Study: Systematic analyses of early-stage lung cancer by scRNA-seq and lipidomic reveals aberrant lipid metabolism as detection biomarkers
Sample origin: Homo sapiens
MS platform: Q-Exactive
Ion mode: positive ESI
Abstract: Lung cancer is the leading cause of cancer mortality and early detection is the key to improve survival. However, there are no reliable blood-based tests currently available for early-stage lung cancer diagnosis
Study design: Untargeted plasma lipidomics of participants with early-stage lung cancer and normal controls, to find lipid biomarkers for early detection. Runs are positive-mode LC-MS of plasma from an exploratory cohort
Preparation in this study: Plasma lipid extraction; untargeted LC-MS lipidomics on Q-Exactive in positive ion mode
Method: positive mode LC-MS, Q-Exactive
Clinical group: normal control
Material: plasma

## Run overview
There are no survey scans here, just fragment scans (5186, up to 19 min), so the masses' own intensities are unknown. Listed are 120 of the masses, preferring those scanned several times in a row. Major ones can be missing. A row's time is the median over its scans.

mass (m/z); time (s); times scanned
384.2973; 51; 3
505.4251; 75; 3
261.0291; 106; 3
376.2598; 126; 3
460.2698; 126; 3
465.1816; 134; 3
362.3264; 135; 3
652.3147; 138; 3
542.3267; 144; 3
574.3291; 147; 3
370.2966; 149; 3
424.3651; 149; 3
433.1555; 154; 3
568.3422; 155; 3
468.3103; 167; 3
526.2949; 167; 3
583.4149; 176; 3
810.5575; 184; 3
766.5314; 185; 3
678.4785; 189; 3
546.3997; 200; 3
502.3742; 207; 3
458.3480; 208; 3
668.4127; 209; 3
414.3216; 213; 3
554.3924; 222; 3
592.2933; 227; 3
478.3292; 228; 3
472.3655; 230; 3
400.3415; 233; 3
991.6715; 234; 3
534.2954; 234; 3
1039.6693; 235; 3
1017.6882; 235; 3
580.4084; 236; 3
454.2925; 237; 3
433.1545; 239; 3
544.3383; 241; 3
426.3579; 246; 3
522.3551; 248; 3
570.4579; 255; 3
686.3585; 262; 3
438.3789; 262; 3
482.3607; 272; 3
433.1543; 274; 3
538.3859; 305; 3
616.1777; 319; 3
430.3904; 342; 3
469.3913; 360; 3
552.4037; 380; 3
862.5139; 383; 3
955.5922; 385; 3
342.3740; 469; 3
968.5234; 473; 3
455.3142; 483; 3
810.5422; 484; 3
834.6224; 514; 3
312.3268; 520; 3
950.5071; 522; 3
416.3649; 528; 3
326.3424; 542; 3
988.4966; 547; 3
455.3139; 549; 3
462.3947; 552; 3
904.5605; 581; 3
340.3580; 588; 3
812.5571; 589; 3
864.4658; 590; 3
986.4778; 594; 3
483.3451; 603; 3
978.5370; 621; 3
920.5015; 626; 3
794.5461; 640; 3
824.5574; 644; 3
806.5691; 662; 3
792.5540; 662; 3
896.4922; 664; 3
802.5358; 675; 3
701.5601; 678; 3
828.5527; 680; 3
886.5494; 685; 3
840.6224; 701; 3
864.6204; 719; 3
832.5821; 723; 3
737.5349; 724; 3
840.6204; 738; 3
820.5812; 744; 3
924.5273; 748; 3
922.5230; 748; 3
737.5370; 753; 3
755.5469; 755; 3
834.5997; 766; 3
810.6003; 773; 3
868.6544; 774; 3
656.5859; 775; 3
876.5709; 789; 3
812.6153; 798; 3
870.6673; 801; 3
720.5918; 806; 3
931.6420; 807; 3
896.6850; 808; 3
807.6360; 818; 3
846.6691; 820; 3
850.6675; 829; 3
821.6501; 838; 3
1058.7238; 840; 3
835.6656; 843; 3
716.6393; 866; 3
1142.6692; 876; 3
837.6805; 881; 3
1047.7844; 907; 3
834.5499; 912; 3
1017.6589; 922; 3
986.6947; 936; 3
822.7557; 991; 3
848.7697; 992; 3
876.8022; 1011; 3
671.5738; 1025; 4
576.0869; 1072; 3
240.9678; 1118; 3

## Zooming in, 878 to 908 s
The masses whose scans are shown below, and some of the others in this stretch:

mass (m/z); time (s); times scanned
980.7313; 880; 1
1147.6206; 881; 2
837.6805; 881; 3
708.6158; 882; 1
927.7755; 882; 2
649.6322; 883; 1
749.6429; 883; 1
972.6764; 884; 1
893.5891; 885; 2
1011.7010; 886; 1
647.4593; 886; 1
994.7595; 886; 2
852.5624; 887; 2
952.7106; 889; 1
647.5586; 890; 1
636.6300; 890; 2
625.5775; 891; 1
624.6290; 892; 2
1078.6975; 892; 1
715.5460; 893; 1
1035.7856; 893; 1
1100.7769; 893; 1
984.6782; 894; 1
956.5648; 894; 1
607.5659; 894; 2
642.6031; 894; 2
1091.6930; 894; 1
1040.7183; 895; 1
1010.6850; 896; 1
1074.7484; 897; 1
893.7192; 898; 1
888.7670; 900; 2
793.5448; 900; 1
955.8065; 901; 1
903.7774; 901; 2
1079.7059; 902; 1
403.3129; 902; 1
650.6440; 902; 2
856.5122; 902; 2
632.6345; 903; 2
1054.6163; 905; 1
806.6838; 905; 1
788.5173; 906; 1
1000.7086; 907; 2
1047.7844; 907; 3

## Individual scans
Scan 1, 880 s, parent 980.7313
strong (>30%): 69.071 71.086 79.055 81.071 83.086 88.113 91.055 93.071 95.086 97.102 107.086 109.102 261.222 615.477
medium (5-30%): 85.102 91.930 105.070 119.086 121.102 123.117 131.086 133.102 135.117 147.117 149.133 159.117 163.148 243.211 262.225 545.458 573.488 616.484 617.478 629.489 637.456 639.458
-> Low-mass fragments fit 149.133 C11H17+, 147.117 C11H15+, 135.117 C10H15+, 133.102 C10H13+, 121.102 C9H13+, 119.086 C9H11+, 109.102 C8H13+, 107.086 C8H11+, 105.070 C8H9+, 97.102 C7H13+, 95.086 C7H11+, 93.071 C7H9+, 91.055 C7H7+, 88.113 C5H14N+, 85.102 C6H13+, 83.086 C6H11+, 81.071 C6H9+, 79.055 C6H7+, 71.086 C5H11+, 69.071 C5H9+.

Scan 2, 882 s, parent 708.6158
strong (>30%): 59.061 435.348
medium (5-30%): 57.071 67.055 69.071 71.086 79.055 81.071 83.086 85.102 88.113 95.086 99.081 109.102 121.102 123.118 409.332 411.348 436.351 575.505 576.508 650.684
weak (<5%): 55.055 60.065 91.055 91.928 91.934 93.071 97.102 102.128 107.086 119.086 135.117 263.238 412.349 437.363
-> Composition C43H82NO6+; not identified further. Likely class: Glycerolipids.
Peak assignments: 57.071 C4H9+ | 67.055 C5H7+ | 69.071 C5H9+ | 71.086 C5H11+ | 79.055 C6H7+ | 81.071 C6H9+ | 83.086 C6H11+ | 85.102 C6H13+ | 95.086 C7H11+ | 97.102 C7H13+ | 99.081 C6H11O+ | 109.102 C8H13+ | 121.102 C9H13+ | 123.118 C9H15+ | 263.238 C18H31O+ | 409.332 C25H45O4+ | 411.348 C25H47O4+ | 435.348 C27H47O4+ | 575.505 C37H67O4+

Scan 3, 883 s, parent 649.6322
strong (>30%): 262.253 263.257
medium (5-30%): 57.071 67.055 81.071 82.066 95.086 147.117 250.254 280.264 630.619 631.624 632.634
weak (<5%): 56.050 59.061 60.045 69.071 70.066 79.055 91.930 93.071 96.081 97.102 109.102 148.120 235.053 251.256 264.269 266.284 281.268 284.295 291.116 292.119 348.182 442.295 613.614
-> Likely the lipid Cer 42:2;O2 (C42H81NO3, [M+H]+). What was isolated is the M+1 isotope of that ion.

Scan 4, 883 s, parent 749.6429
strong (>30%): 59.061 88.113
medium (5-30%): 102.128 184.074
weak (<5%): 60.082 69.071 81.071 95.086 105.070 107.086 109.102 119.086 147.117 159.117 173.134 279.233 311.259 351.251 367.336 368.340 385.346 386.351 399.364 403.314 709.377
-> Ion formula probably C45H85N2O6+. This ion alone may not settle the call.
Peak assignments: 59.061 C2H7N2+ | 88.113 C5H14N+ | 95.086 C7H11+ | 102.128 C6H16N+

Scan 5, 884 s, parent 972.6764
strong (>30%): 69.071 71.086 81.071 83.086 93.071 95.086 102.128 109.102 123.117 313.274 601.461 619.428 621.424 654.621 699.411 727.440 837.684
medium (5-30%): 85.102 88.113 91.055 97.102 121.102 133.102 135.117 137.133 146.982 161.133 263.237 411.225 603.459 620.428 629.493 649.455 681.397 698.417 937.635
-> Low-mass fragments fit 137.133 C10H17+, 133.102 C10H13+, 123.117 C9H15+, 121.102 C9H13+, 109.102 C8H13+, 102.128 C6H16N+, 97.102 C7H13+, 95.086 C7H11+, 93.071 C7H9+, 91.055 C7H7+, 88.113 C5H14N+, 85.102 C6H13+, 83.086 C6H11+, 81.071 C6H9+, 71.086 C5H11+, 69.071 C5H9+.

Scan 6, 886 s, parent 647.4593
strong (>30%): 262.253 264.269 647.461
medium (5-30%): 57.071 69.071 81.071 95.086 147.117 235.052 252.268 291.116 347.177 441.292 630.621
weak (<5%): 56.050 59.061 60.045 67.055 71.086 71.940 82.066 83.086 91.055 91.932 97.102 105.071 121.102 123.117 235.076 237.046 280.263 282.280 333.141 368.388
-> Composition C42H64O3P+; not identified further. This scan alone may not settle the call.

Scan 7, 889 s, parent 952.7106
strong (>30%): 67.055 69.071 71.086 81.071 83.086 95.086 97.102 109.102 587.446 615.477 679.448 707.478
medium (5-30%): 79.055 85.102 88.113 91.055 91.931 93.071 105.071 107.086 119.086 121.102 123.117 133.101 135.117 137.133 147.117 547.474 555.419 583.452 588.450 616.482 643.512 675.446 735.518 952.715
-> Low-mass fragments fit 137.133 C10H17+, 135.117 C10H15+, 123.117 C9H15+, 121.102 C9H13+, 119.086 C9H11+, 109.102 C8H13+, 107.086 C8H11+, 105.071 C8H9+, 97.102 C7H13+, 95.086 C7H11+, 93.071 C7H9+, 91.055 C7H7+, 88.113 C5H14N+, 85.102 C6H13+, 83.086 C6H11+, 81.071 C6H9+, 79.055 C6H7+, 71.086 C5H11+, 69.071 C5H9+, 67.055 C5H7+.

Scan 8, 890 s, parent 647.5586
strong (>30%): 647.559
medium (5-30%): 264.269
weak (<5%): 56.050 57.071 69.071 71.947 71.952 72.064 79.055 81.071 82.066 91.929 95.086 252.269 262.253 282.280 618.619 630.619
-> Ion formula probably C39H76NaO5+. This scan alone may not settle the call.

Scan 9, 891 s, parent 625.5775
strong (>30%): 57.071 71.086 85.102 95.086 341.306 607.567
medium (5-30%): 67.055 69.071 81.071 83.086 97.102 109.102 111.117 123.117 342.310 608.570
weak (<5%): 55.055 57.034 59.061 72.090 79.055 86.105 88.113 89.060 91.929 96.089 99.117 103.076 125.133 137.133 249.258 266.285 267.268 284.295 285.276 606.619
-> [M+H]+ of C39H76O5. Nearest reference: DG 18:0_18:0; the fit is partial. (diacylglycerol).
Peak assignments: 55.055 C4H7+ | 57.071 C4H9+ | 67.055 C5H7+ | 69.071 C5H9+ | 71.086 C5H11+ | 81.071 C6H9+ | 83.086 C6H11+ | 85.102 C6H13+ | 95.086 C7H11+ | 97.102 C7H13+ | 99.117 C7H15+ | 109.102 C8H13+ | 111.117 C8H15+ | 123.117 C9H15+ | 125.133 C9H17+ | 137.133 C10H17+ | 249.258 C18H33+ | 267.268 C18H35O+ | 341.306 C21H41O3+ | 607.567 C39H75O4+ (H2O lost)

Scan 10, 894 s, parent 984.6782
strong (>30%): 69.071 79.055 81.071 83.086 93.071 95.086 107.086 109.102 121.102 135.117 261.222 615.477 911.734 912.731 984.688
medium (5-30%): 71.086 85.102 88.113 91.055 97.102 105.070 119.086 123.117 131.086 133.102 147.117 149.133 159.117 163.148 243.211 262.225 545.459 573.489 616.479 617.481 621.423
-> Low-mass fragments fit 135.117 C10H15+, 133.102 C10H13+, 131.086 C10H11+, 123.117 C9H15+, 121.102 C9H13+, 119.086 C9H11+, 109.102 C8H13+, 107.086 C8H11+, 105.070 C8H9+, 97.102 C7H13+, 95.086 C7H11+, 93.071 C7H9+, 91.055 C7H7+, 88.113 C5H14N+, 85.102 C6H13+, 83.086 C6H11+, 81.071 C6H9+, 79.055 C6H7+, 71.086 C5H11+, 69.071 C5H9+.

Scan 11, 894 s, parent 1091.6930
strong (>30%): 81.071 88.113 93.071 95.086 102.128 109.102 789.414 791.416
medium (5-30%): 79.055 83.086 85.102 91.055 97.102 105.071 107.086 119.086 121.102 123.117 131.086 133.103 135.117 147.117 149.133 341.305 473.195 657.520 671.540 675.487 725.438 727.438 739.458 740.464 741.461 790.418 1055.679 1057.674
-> Precursor loses 2 H2O to 1055.679. Low-mass fragments fit 133.103 C10H13+, 131.086 C10H11+, 121.102 C9H13+, 119.086 C9H11+, 109.102 C8H13+, 107.086 C8H11+, 105.071 C8H9+, 102.128 C6H16N+, 97.102 C7H13+, 95.086 C7H11+, 93.071 C7H9+, 91.055 C7H7+, 88.113 C5H14N+, 85.102 C6H13+, 83.086 C6H11+, 81.071 C6H9+, 79.055 C6H7+.

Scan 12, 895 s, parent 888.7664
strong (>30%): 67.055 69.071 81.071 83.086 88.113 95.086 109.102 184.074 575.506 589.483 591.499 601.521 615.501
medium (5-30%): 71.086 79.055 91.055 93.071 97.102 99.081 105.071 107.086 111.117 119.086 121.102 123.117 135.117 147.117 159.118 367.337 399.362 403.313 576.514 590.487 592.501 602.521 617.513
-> Low-mass fragments fit 159.118 C12H15+, 147.117 C11H15+, 135.117 C10H15+, 123.117 C9H15+, 121.102 C9H13+, 119.086 C9H11+, 111.117 C8H15+, 109.102 C8H13+, 107.086 C8H11+, 105.071 C8H9+, 97.102 C7H13+, 95.086 C7H11+, 93.071 C7H9+, 91.055 C7H7+, 88.113 C5H14N+, 83.086 C6H11+, 81.071 C6H9+, 79.055 C6H7+, 71.086 C5H11+, 69.071 C5H9+, 67.055 C5H7+.

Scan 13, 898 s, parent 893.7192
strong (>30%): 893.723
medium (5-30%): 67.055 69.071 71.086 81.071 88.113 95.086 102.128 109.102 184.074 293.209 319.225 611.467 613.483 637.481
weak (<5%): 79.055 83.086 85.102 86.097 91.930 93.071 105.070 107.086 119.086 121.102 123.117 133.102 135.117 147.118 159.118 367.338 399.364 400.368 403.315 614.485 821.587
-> Low-mass fragments fit 159.118 C12H15+, 147.118 C11H15+, 135.117 C10H15+, 133.102 C10H13+, 123.117 C9H15+, 121.102 C9H13+, 119.086 C9H11+, 109.102 C8H13+, 107.086 C8H11+, 105.070 C8H9+, 102.128 C6H16N+, 95.086 C7H11+, 93.071 C7H9+, 88.113 C5H14N+, 86.097 C5H12N+, 85.102 C6H13+, 83.086 C6H11+, 81.071 C6H9+, 79.055 C6H7+, 71.086 C5H11+, 69.071 C5H9+, 67.055 C5H7+.

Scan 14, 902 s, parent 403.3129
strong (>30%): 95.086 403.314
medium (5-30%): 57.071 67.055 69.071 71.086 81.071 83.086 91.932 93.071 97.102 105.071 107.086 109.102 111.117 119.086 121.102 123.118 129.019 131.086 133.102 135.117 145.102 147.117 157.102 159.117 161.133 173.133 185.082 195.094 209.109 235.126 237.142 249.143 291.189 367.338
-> Precursor loses HCl to 367.338. Low-mass fragments fit 147.117 C11H15+, 145.102 C11H13+, 135.117 C10H15+, 133.102 C10H13+, 131.086 C10H11+, 123.118 C9H15+, 121.102 C9H13+, 119.086 C9H11+, 111.117 C8H15+, 109.102 C8H13+, 107.086 C8H11+, 105.071 C8H9+, 97.102 C7H13+, 95.086 C7H11+, 93.071 C7H9+, 83.086 C6H11+, 81.071 C6H9+, 71.086 C5H11+, 69.071 C5H9+, 67.055 C5H7+, 57.071 C4H9+. Tentative formulas, best first: C28H39N2+ 0.08.

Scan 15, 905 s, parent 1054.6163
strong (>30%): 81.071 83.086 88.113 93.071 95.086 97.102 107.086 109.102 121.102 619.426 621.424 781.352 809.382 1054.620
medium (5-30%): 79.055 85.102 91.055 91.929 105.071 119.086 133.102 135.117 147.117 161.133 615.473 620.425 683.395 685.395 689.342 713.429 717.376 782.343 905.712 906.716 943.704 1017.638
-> Low-mass fragments fit 135.117 C10H15+, 133.102 C10H13+, 121.102 C9H13+, 109.102 C8H13+, 107.086 C8H11+, 105.071 C8H9+, 97.102 C7H13+, 95.086 C7H11+, 93.071 C7H9+, 91.055 C7H7+, 88.113 C5H14N+, 85.102 C6H13+, 83.086 C6H11+, 81.071 C6H9+, 79.055 C6H7+.

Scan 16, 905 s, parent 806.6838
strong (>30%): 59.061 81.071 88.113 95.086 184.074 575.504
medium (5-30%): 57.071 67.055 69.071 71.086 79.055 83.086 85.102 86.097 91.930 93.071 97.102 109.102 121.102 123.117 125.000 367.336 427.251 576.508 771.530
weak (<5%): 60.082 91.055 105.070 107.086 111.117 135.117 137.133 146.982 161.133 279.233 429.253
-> Low-mass fragments fit 123.117 C9H15+, 121.102 C9H13+, 109.102 C8H13+, 97.102 C7H13+, 95.086 C7H11+, 93.071 C7H9+, 88.113 C5H14N+, 86.097 C5H12N+, 85.102 C6H13+, 83.086 C6H11+, 81.071 C6H9+, 79.055 C6H7+, 71.086 C5H11+, 69.071 C5H9+, 67.055 C5H7+, 59.061 C2H7N2+, 57.071 C4H9+.

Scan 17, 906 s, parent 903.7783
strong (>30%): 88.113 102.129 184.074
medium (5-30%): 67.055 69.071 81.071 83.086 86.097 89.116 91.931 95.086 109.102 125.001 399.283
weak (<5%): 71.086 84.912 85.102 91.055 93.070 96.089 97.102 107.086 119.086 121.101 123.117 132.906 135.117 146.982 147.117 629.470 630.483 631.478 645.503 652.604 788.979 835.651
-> Low-mass fragments fit 109.102 C8H13+, 102.129 C6H16N+, 95.086 C7H11+, 88.113 C5H14N+, 86.097 C5H12N+, 83.086 C6H11+, 81.071 C6H9+, 69.071 C5H9+, 67.055 C5H7+.

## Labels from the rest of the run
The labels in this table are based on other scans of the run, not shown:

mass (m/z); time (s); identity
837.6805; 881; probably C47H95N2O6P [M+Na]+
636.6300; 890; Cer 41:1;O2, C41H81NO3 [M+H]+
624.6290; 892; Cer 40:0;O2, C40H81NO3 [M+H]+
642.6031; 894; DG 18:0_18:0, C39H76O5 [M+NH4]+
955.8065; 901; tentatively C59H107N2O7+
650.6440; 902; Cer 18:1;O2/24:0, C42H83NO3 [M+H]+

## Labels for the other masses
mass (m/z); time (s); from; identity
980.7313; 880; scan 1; unlabelled
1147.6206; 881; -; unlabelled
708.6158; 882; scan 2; C43H82NO6+
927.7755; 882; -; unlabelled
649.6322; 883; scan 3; perhaps an isotope peak of C42H82NO3+
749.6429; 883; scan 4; tentatively C45H85N2O6+
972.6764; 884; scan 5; unlabelled
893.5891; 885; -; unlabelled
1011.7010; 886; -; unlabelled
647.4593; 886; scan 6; probably C42H64O3P+
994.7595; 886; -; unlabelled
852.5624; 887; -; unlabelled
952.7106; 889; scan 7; unlabelled
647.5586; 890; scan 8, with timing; probably [M+Na]+ of the molecule that gives 642.6031 (DG 18:0_18:0)
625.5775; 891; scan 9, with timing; probably [M+H]+ of the molecule that gives 642.6031 (DG 18:0_18:0)
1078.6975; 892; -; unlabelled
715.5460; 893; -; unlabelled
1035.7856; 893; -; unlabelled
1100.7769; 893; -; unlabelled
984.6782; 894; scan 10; unlabelled
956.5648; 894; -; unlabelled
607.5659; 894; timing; probably [M+H-H2O]+ of the molecule that gives 642.6031 (DG 18:0_18:0)
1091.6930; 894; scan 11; unlabelled
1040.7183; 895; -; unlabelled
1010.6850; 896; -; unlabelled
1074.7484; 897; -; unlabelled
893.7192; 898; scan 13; unlabelled
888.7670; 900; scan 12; unlabelled
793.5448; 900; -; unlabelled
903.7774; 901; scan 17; unlabelled
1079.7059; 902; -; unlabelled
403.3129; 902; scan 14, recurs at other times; unlabelled (perhaps background, or a peak's tail)
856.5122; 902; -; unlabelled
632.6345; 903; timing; probably [M+H-H2O]+ of the molecule that gives 650.6440 (Cer 18:1;O2/24:0)
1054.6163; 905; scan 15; unlabelled
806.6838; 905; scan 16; unlabelled
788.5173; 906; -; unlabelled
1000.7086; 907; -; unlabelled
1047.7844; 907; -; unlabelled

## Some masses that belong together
- At 894 s, 4 masses probably come from one molecule, DG 18:0_18:0 (C39H76O5): 642.6031 [M+NH4]+, 625.5775 [M+H]+, 647.5586 [M+Na]+ and 607.5659 [M+H-H2O]+.
- At 902 s, 2 masses probably come from one molecule, Cer 18:1;O2/24:0 (C42H83NO3): 650.6440 [M+H]+ and 632.6345 [M+H-H2O]+.